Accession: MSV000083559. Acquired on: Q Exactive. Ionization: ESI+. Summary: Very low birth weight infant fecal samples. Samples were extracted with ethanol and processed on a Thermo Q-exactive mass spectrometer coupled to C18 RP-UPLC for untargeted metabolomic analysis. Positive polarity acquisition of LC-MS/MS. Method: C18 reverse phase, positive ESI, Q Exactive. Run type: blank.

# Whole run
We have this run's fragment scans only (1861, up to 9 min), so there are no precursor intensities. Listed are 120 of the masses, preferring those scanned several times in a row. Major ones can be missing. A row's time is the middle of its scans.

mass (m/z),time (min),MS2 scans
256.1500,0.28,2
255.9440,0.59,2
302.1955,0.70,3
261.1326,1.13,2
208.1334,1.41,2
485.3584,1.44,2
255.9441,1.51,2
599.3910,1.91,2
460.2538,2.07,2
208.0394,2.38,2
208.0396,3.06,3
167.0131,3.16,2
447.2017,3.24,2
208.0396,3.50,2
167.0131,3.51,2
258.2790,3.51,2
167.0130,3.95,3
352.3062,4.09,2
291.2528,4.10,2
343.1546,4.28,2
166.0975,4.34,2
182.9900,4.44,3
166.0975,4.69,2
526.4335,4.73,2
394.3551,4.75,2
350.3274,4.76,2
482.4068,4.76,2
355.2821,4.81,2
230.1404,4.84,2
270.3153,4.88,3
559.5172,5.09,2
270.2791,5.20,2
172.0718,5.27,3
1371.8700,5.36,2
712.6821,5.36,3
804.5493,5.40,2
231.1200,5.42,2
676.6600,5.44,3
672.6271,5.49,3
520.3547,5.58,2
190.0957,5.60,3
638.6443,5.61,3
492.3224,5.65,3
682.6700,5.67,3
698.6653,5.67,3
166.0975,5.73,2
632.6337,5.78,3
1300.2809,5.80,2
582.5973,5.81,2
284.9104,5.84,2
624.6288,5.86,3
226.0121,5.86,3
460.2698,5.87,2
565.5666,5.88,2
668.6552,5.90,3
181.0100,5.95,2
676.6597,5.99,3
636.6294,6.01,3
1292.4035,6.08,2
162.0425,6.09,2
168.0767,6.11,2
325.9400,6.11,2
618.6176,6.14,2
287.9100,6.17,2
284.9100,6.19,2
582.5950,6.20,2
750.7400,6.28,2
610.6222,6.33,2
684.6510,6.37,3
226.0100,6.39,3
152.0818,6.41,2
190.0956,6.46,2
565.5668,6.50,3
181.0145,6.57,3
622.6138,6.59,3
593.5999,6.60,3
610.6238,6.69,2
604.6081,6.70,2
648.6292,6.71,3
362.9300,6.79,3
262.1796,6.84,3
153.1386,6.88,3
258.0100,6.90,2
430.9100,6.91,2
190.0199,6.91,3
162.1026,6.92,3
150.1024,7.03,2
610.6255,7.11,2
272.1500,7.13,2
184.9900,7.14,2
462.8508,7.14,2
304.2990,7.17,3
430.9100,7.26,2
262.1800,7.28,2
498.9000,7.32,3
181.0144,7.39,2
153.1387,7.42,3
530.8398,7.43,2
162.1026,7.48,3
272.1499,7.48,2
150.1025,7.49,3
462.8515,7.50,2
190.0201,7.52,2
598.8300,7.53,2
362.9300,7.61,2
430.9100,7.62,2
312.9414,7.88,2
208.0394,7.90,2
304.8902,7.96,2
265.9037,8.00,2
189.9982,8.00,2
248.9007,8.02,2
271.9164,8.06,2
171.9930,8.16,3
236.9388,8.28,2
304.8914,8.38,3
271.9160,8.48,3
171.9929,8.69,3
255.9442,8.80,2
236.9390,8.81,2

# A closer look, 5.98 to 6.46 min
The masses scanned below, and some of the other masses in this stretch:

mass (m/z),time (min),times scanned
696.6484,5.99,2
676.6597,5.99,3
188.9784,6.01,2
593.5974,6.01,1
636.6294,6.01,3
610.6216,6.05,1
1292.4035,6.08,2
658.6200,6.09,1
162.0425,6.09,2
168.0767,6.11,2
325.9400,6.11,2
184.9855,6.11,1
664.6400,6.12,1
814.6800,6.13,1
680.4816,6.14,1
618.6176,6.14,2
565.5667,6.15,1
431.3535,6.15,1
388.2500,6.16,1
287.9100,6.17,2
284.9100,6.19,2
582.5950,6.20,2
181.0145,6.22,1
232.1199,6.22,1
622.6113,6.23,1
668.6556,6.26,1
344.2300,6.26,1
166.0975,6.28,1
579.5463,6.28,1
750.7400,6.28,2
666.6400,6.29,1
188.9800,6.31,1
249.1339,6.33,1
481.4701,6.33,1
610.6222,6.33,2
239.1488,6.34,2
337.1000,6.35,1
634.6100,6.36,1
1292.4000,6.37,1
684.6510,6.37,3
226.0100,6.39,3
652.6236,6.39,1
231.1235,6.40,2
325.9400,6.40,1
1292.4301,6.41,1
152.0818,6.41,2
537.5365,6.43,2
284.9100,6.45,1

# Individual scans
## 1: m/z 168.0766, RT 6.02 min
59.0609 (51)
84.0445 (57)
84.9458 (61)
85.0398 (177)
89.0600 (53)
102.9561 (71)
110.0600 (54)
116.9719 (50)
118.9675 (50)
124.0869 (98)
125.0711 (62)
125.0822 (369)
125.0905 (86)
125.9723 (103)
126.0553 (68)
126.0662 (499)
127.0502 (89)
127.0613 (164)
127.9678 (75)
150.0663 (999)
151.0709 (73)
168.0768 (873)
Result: Likely formula C7H9N3O2 ([M+H]+, ion C7H10N3O2+). (p = 0.86).
Annotated peaks:
  59.0609 = C2H7N2+
  84.0445 = C4H6NO+
  85.0398 = C3H5N2O+
  110.0600 = C6H8NO+
  124.0869 = C6H10N3+
  125.0711 = C6H9N2O+
  126.0553 = C6H8NO2+
  126.0662 = C5H8N3O+
  127.0502 = C5H7N2O2+
  150.0663 = C7H8N3O+
  168.0768 = C7H10N3O2+ precursor

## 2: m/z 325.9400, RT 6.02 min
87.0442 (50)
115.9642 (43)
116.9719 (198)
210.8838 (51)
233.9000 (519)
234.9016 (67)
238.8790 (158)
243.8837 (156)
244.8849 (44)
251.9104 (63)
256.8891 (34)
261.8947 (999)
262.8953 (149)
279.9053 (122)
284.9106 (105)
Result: Reads as inorganic or metal-containing ion. (p = 0.80)

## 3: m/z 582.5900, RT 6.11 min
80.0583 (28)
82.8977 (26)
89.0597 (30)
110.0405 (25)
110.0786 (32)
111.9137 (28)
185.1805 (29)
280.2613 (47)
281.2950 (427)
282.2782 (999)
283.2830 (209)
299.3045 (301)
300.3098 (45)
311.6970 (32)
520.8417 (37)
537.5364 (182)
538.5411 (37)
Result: Likely formula C36H72N2O2 ([M+NH4]+, ion C36H76N3O2+). (p = 0.82).
Annotated peaks:
  281.2950 = C18H37N2+
  282.2782 = C18H36NO+
  299.3045 = C18H39N2O+
  537.5364 = C34H69N2O2+
Possible structures for C36H72N2O2 [M+NH4]+ (probability):
  N-[2-(hexadecanoylamino)ethyl]octadecanamide, CCCCCCCCCCCCCCCCCC(=O)NCCNC(=O)CCCCCCCCCCCCCCC, p=0.62
  none of these, p=0.38

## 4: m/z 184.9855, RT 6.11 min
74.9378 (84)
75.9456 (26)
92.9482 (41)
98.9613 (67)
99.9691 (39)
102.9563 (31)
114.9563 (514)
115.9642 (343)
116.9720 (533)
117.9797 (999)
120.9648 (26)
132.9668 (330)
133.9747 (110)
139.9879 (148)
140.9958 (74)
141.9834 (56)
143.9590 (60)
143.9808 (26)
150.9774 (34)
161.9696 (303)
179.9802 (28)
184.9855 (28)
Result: Reads as inorganic or metal-containing ion. (p = 0.80)

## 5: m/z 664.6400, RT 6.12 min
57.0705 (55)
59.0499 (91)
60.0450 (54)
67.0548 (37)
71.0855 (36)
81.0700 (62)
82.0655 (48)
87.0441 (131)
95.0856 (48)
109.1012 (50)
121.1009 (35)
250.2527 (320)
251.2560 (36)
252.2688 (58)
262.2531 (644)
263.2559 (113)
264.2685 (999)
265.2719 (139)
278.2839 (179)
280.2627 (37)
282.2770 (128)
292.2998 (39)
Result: Tentative formulas, best first: C46H82NO+, score 0.77. Assuming C46H82NO+: assigned product ions: 278.2839 C19H36N+, 264.2685 C18H34N+, 262.2531 C18H32N+, 252.2688 C17H34N+, 250.2527 C17H32N+, 109.1012 C8H13+, 95.0856 C7H11+, 82.0655 C5H8N+, 81.0700 C6H9+, 60.0450 C2H6NO+, 59.0499 C3H7O+, 57.0705 C4H9+.

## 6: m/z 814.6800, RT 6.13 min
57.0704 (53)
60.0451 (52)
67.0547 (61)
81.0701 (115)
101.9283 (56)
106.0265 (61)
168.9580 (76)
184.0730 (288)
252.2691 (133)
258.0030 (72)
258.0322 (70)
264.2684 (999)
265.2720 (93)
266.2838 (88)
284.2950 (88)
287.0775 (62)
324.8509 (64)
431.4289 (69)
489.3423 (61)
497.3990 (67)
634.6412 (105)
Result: Tentatively the lipid HexCer 41:1;O3 (C47H91NO9, [M+H]+). (p = 0.53).
Annotated peaks:
  57.0704 = C4H9+
  60.0451 = C2H6NO+
  67.0547 = C5H7+
  81.0701 = C6H9+
  252.2691 = C17H34N+
  264.2684 = C18H34N+
  266.2838 = C18H36N+
  284.2950 = C18H38NO+
  287.0775 = C12H15O8+
  489.3423 = C26H49O8+
  634.6412 = C46H82+•

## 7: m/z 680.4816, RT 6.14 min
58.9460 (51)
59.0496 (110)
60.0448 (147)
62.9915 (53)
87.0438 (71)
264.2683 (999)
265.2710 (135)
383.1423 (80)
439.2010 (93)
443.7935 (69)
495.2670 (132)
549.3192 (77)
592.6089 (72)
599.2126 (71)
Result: Small ions: 87.0438 C4H7O2+, 60.0448 C2H6NO+, 59.0496 C3H7O+. Tentative formulas, best first: C42H67NO4P+, score 0.14.

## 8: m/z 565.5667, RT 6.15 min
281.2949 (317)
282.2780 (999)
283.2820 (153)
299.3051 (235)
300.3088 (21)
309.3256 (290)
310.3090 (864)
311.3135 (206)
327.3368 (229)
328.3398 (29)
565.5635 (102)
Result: Comes out with scan 3, and the two masses fit one molecule, C36H72N2O2, as [M+NH4]+ there and [M+H]+ here. [M+H]+ of C36H72N2O2; probably N-[2-(hexadecanoylamino)ethyl]octadecanamide, CCCCCCCCCCCCCCCCCC(=O)NCCNC(=O)CCCCCCCCCCCCCCC or a near isomer. (p = 0.73).
Annotated peaks:
  281.2949 = C18H37N2+
  282.2780 = C18H36NO+
  299.3051 = C18H39N2O+
  309.3256 = C20H41N2+
  310.3090 = C20H40NO+
  327.3368 = C20H43N2O+
  565.5635 = C36H73N2O2+ precursor

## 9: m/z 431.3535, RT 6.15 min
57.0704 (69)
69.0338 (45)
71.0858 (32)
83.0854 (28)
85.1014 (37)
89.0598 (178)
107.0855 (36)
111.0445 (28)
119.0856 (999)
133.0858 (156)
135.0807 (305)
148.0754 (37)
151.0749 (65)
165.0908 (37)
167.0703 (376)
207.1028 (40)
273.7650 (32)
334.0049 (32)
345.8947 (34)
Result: Likely formula C28H46O3 ([M+H]+, ion C28H47O3+). (p = 0.74).
Annotated peaks:
  57.0704 = C4H9+
  69.0338 = C4H5O+
  119.0856 = C9H11+
  135.0807 = C9H11O+
  151.0749 = C9H11O2+
  167.0703 = C9H11O3+
  207.1028 = C12H15O3+
Possible structures for C28H46O3 [M+H]+ (probability):
  CC(=CCC1=C(O)C(C)=C(C)C(=O)C1=O)CCCC(C)CCCC(C)CCCC(C)C, p=0.14
  COC1=CC(=O)C(C)=C(CC=C(C)CCCC(C)CCCC(C)CCCC(C)C)C1=O (in silico), p=0.06
  COC1=C(CC=C(C)CCCC(C)CCCC(C)CCCC(C)C)C(=O)C(C)=CC1=O, p=0.04
  none of these, p=0.76

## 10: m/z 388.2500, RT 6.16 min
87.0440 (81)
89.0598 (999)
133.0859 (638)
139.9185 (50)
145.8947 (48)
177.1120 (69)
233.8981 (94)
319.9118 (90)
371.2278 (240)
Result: Small ions: 89.0598 C4H9O2+, 87.0440 C4H7O2+.

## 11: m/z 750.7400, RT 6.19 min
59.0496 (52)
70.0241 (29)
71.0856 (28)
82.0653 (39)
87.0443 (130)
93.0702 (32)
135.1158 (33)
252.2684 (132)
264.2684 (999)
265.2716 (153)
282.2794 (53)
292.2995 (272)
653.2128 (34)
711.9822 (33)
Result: Small ions: 87.0443 C4H7O2+, 59.0496 C3H7O+.

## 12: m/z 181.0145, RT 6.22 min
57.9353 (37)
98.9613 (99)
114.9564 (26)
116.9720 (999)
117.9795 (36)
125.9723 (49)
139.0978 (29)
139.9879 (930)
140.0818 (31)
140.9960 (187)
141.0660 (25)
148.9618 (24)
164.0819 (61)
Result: Reads as inorganic or metal-containing ion. (p = 0.80)

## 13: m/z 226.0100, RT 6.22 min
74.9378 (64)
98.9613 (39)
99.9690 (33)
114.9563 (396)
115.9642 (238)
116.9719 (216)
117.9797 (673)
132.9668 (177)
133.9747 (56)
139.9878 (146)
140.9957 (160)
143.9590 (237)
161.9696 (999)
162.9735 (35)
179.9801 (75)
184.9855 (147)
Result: Reads as inorganic or metal-containing ion. (p = 0.80)

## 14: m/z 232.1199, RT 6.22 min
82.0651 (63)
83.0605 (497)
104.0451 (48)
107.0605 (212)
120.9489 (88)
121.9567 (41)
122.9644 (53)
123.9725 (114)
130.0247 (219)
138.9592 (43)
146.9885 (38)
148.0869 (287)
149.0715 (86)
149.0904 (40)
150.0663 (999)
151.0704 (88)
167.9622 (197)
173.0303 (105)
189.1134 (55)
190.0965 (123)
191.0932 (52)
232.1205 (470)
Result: Likely formula C11H13N5O ([M+H]+, ion C11H14N5O+). (p = 0.84).
Annotated peaks:
  82.0651 = C5H8N+
  83.0605 = C4H7N2+
  107.0605 = C6H7N2+
  148.0869 = C8H10N3+
  149.0715 = C8H9N2O+
  150.0663 = C7H8N3O+
  189.1134 = C10H13N4+
  190.0965 = C10H12N3O+
  191.0932 = C9H11N4O+
  232.1205 = C11H14N5O+ precursor

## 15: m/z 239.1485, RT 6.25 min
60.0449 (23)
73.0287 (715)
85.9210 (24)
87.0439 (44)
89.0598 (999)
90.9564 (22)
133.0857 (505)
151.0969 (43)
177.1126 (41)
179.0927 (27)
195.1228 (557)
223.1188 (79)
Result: Likely pentaethylene glycol, OCCOCCOCCOCCOCCO (C10H22O6, [M+H]+). (p = 0.88).
Annotated peaks:
  73.0287 = C3H5O2+
  87.0439 = C4H7O2+
  89.0598 = C4H9O2+
  133.0857 = C6H13O3+
  151.0969 = C6H15O4+
  177.1126 = C8H17O4+
  195.1228 = C8H19O5+
  223.1188 = C9H19O6+
Possible structures for C10H22O6 [M+H]+ (probability):
  pentaethylene glycol, OCCOCCOCCOCCOCCO, p=0.88
  none of these, p=0.12

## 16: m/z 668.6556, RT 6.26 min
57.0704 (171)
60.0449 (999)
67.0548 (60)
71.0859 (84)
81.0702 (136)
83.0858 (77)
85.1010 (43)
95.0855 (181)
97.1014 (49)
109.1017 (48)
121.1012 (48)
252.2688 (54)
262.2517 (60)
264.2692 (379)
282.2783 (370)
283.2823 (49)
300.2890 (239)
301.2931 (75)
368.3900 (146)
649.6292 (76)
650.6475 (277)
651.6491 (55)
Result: Probably Cer 42:0;O3, C42H85NO4, as [M+H]+. (p = 0.71).
Annotated peaks:
  57.0704 = C4H9+
  60.0449 = C2H6NO+
  67.0548 = C5H7+
  71.0859 = C5H11+
  81.0702 = C6H9+
  83.0858 = C6H11+
  85.1010 = C6H13+
  95.0855 = C7H11+
  97.1014 = C7H13+
  109.1017 = C8H13+
  121.1012 = C9H13+
  252.2688 = C17H34N+
  262.2517 = C18H32N+
  264.2692 = C18H34N+
  282.2783 = C18H36NO+
  300.2890 = C18H38NO2+
  368.3900 = C24H50NO+
  650.6475 = C42H84NO3+

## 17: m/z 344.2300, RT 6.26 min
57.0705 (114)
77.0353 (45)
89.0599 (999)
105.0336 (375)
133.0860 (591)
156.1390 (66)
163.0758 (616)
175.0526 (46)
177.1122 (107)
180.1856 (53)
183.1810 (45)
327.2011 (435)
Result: Likely heptaethylene glycol, OCCOCCOCCOCCOCCOCCOCCO (C14H30O8, [M+NH4]+). (p = 0.87).
Annotated peaks:
  57.0705 = C4H9+
  89.0599 = C4H9O2+
  105.0336 = C7H5O+
  133.0860 = C6H13O3+
  156.1390 = C9H18NO+
  163.0758 = C10H11O2+
  177.1122 = C8H17O4+
  327.2011 = C14H31O8+
Possible structures for C14H30O8 [M+NH4]+ (probability):
  heptaethylene glycol, OCCOCCOCCOCCOCCOCCOCCO, p=0.87
  none of these, p=0.13

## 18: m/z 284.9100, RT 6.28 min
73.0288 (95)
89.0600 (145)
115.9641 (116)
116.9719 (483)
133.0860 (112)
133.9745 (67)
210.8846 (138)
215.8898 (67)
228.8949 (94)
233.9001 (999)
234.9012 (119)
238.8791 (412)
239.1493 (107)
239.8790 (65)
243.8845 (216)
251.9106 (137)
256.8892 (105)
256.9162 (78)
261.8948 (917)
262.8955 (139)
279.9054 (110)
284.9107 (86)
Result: Reads as inorganic or metal-containing ion. (p = 0.80)

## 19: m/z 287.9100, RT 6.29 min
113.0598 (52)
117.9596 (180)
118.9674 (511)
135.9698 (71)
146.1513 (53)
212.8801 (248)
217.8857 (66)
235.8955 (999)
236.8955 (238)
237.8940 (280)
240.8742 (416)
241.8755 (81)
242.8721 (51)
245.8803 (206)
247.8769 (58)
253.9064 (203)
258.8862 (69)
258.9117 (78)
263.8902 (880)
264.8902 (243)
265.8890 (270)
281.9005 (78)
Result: Reads as inorganic or metal-containing ion. (p = 0.80)

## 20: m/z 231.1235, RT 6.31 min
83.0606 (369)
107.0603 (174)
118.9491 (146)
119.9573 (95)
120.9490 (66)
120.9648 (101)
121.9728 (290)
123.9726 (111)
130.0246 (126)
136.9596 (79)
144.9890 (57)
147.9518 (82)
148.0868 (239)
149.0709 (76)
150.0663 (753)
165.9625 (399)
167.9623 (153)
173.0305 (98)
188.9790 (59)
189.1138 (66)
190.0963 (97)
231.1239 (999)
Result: The ion is C12H15N4O+. A better scan would help confirm this.

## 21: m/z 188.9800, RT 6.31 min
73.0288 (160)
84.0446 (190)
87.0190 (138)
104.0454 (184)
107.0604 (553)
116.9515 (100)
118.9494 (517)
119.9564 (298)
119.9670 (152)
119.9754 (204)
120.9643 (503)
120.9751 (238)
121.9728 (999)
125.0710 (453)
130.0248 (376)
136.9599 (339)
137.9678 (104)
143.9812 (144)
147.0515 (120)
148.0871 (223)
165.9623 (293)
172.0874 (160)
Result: Reads as inorganic or metal-containing ion. A better scan would help confirm this. (p = 0.78)

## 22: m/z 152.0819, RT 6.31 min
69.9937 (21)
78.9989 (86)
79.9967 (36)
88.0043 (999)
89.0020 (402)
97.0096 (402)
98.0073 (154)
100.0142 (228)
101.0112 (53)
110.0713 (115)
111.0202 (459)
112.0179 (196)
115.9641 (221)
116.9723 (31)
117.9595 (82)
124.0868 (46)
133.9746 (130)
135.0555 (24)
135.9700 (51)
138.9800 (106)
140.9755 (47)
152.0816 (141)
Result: Ion formula probably C7H10N3O+. This spectrum alone may not be enough to confirm it. Much of the strong signal is not assigned to this ion.

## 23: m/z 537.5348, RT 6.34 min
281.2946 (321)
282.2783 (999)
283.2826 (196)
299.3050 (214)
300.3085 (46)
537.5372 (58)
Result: Tentatively N-[2-(hexadecanoylamino)ethyl]hexadecanamide, CCCCCCCCCCCCCCCC(=O)NCCNC(=O)CCCCCCCCCCCCCCC or a related isomer (C34H68N2O2, [M+H]+). (p = 0.68).
Annotated peaks:
  281.2946 = C18H37N2+
  282.2783 = C18H36NO+
  299.3050 = C18H39N2O+
  537.5372 = C34H69N2O2+ precursor

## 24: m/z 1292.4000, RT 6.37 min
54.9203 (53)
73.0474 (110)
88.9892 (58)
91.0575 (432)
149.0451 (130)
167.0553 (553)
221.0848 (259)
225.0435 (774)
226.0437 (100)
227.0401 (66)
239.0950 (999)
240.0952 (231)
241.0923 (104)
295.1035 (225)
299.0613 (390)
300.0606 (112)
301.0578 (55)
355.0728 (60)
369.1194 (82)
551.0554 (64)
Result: Reads as siloxane background ion. (p = 0.95)

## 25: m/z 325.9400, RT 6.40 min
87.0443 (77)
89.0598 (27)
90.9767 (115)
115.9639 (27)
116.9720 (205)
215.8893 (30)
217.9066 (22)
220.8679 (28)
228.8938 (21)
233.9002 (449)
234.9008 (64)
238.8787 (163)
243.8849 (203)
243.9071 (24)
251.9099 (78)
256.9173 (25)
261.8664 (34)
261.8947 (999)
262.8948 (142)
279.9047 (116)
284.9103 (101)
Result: Reads as inorganic or metal-containing ion. (p = 0.80)

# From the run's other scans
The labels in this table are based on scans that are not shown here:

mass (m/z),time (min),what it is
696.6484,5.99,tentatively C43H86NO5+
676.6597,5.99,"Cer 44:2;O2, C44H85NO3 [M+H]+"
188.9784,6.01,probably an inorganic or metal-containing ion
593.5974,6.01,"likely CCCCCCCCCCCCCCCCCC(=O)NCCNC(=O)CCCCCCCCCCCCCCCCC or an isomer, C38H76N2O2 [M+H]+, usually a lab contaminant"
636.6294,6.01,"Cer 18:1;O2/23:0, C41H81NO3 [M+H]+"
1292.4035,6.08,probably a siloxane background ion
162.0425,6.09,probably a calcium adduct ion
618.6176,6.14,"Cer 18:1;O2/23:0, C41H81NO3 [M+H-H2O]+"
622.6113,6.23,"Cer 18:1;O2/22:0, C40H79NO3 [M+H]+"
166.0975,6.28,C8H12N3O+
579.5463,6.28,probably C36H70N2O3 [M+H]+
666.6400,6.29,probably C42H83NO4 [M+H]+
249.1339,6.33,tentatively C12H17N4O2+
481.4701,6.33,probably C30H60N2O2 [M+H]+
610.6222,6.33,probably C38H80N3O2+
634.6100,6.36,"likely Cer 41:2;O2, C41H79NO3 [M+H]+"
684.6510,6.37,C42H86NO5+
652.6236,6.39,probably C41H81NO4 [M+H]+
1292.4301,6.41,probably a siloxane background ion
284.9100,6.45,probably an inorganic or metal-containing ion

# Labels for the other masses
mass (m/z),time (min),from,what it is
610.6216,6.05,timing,"probably [M+NH4]+ of the molecule that gives 593.5974 (C38H76N2O2), usually a lab contaminant"
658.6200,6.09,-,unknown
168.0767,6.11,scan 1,probably C7H9N3O2 [M+H]+
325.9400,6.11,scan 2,probably an inorganic or metal-containing ion
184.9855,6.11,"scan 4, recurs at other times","probably an inorganic or metal-containing ion (perhaps background, or a peak's tail)"
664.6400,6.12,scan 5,unknown
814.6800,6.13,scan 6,"tentatively HexCer 41:1;O3, C47H91NO9 [M+H]+"
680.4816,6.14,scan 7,unknown
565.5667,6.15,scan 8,"likely N-[2-(hexadecanoylamino)ethyl]octadecanamide or an isomer, C36H72N2O2 [M+H]+, usually a lab contaminant"
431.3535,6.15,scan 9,probably C28H46O3 [M+H]+
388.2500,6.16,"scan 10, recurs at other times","unknown (perhaps background, or a peak's tail)"
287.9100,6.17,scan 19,probably an inorganic or metal-containing ion
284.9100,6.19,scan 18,probably an inorganic or metal-containing ion
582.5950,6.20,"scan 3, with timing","probably [M+NH4]+ of the molecule that gives 565.5667 (likely N-[2-(hexadecanoylamino)ethyl]octadecanamide or an isomer), usually a lab contaminant"
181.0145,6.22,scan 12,probably an inorganic or metal-containing ion
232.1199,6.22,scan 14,probably C11H13N5O [M+H]+
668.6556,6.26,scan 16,"likely Cer 42:0;O3, C42H85NO4 [M+H]+"
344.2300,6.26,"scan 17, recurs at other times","likely heptaethylene glycol, C14H30O8 [M+NH4]+, usually a lab contaminant (perhaps background, or a peak's tail)"
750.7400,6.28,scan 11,unknown
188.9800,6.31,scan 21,probably an inorganic or metal-containing ion
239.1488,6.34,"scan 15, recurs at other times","likely pentaethylene glycol, C10H22O6 [M+H]+, usually a lab contaminant (perhaps background, or a peak's tail)"
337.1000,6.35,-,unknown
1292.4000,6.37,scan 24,probably a siloxane background ion
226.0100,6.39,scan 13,probably an inorganic or metal-containing ion
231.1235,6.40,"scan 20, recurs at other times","probably C12H15N4O+ (perhaps background, or a peak's tail)"
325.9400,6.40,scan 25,probably an inorganic or metal-containing ion
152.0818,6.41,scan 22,tentatively C7H10N3O+ (the spectrum may be mixed)
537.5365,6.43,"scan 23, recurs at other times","tentatively N-[2-(hexadecanoylamino)ethyl]hexadecanamide or an isomer, C34H68N2O2 [M+H]+, usually a lab contaminant (perhaps background, or a peak's tail)"

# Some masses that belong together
- At 6.01 min, 2 masses probably come from one molecule, likely CCCCCCCCCCCCCCCCCC(=O)NCCNC(=O)CCCCCCCCCCCCCCCCC or an isomer (C38H76N2O2), usually a lab contaminant: 593.5974 [M+H]+ and 610.6216 [M+NH4]+.
- At 6.15 min, 2 masses probably come from one molecule, likely N-[2-(hexadecanoylamino)ethyl]octadecanamide or an isomer (C36H72N2O2), usually a lab contaminant: 565.5667 [M+H]+ and 582.5950 [M+NH4]+.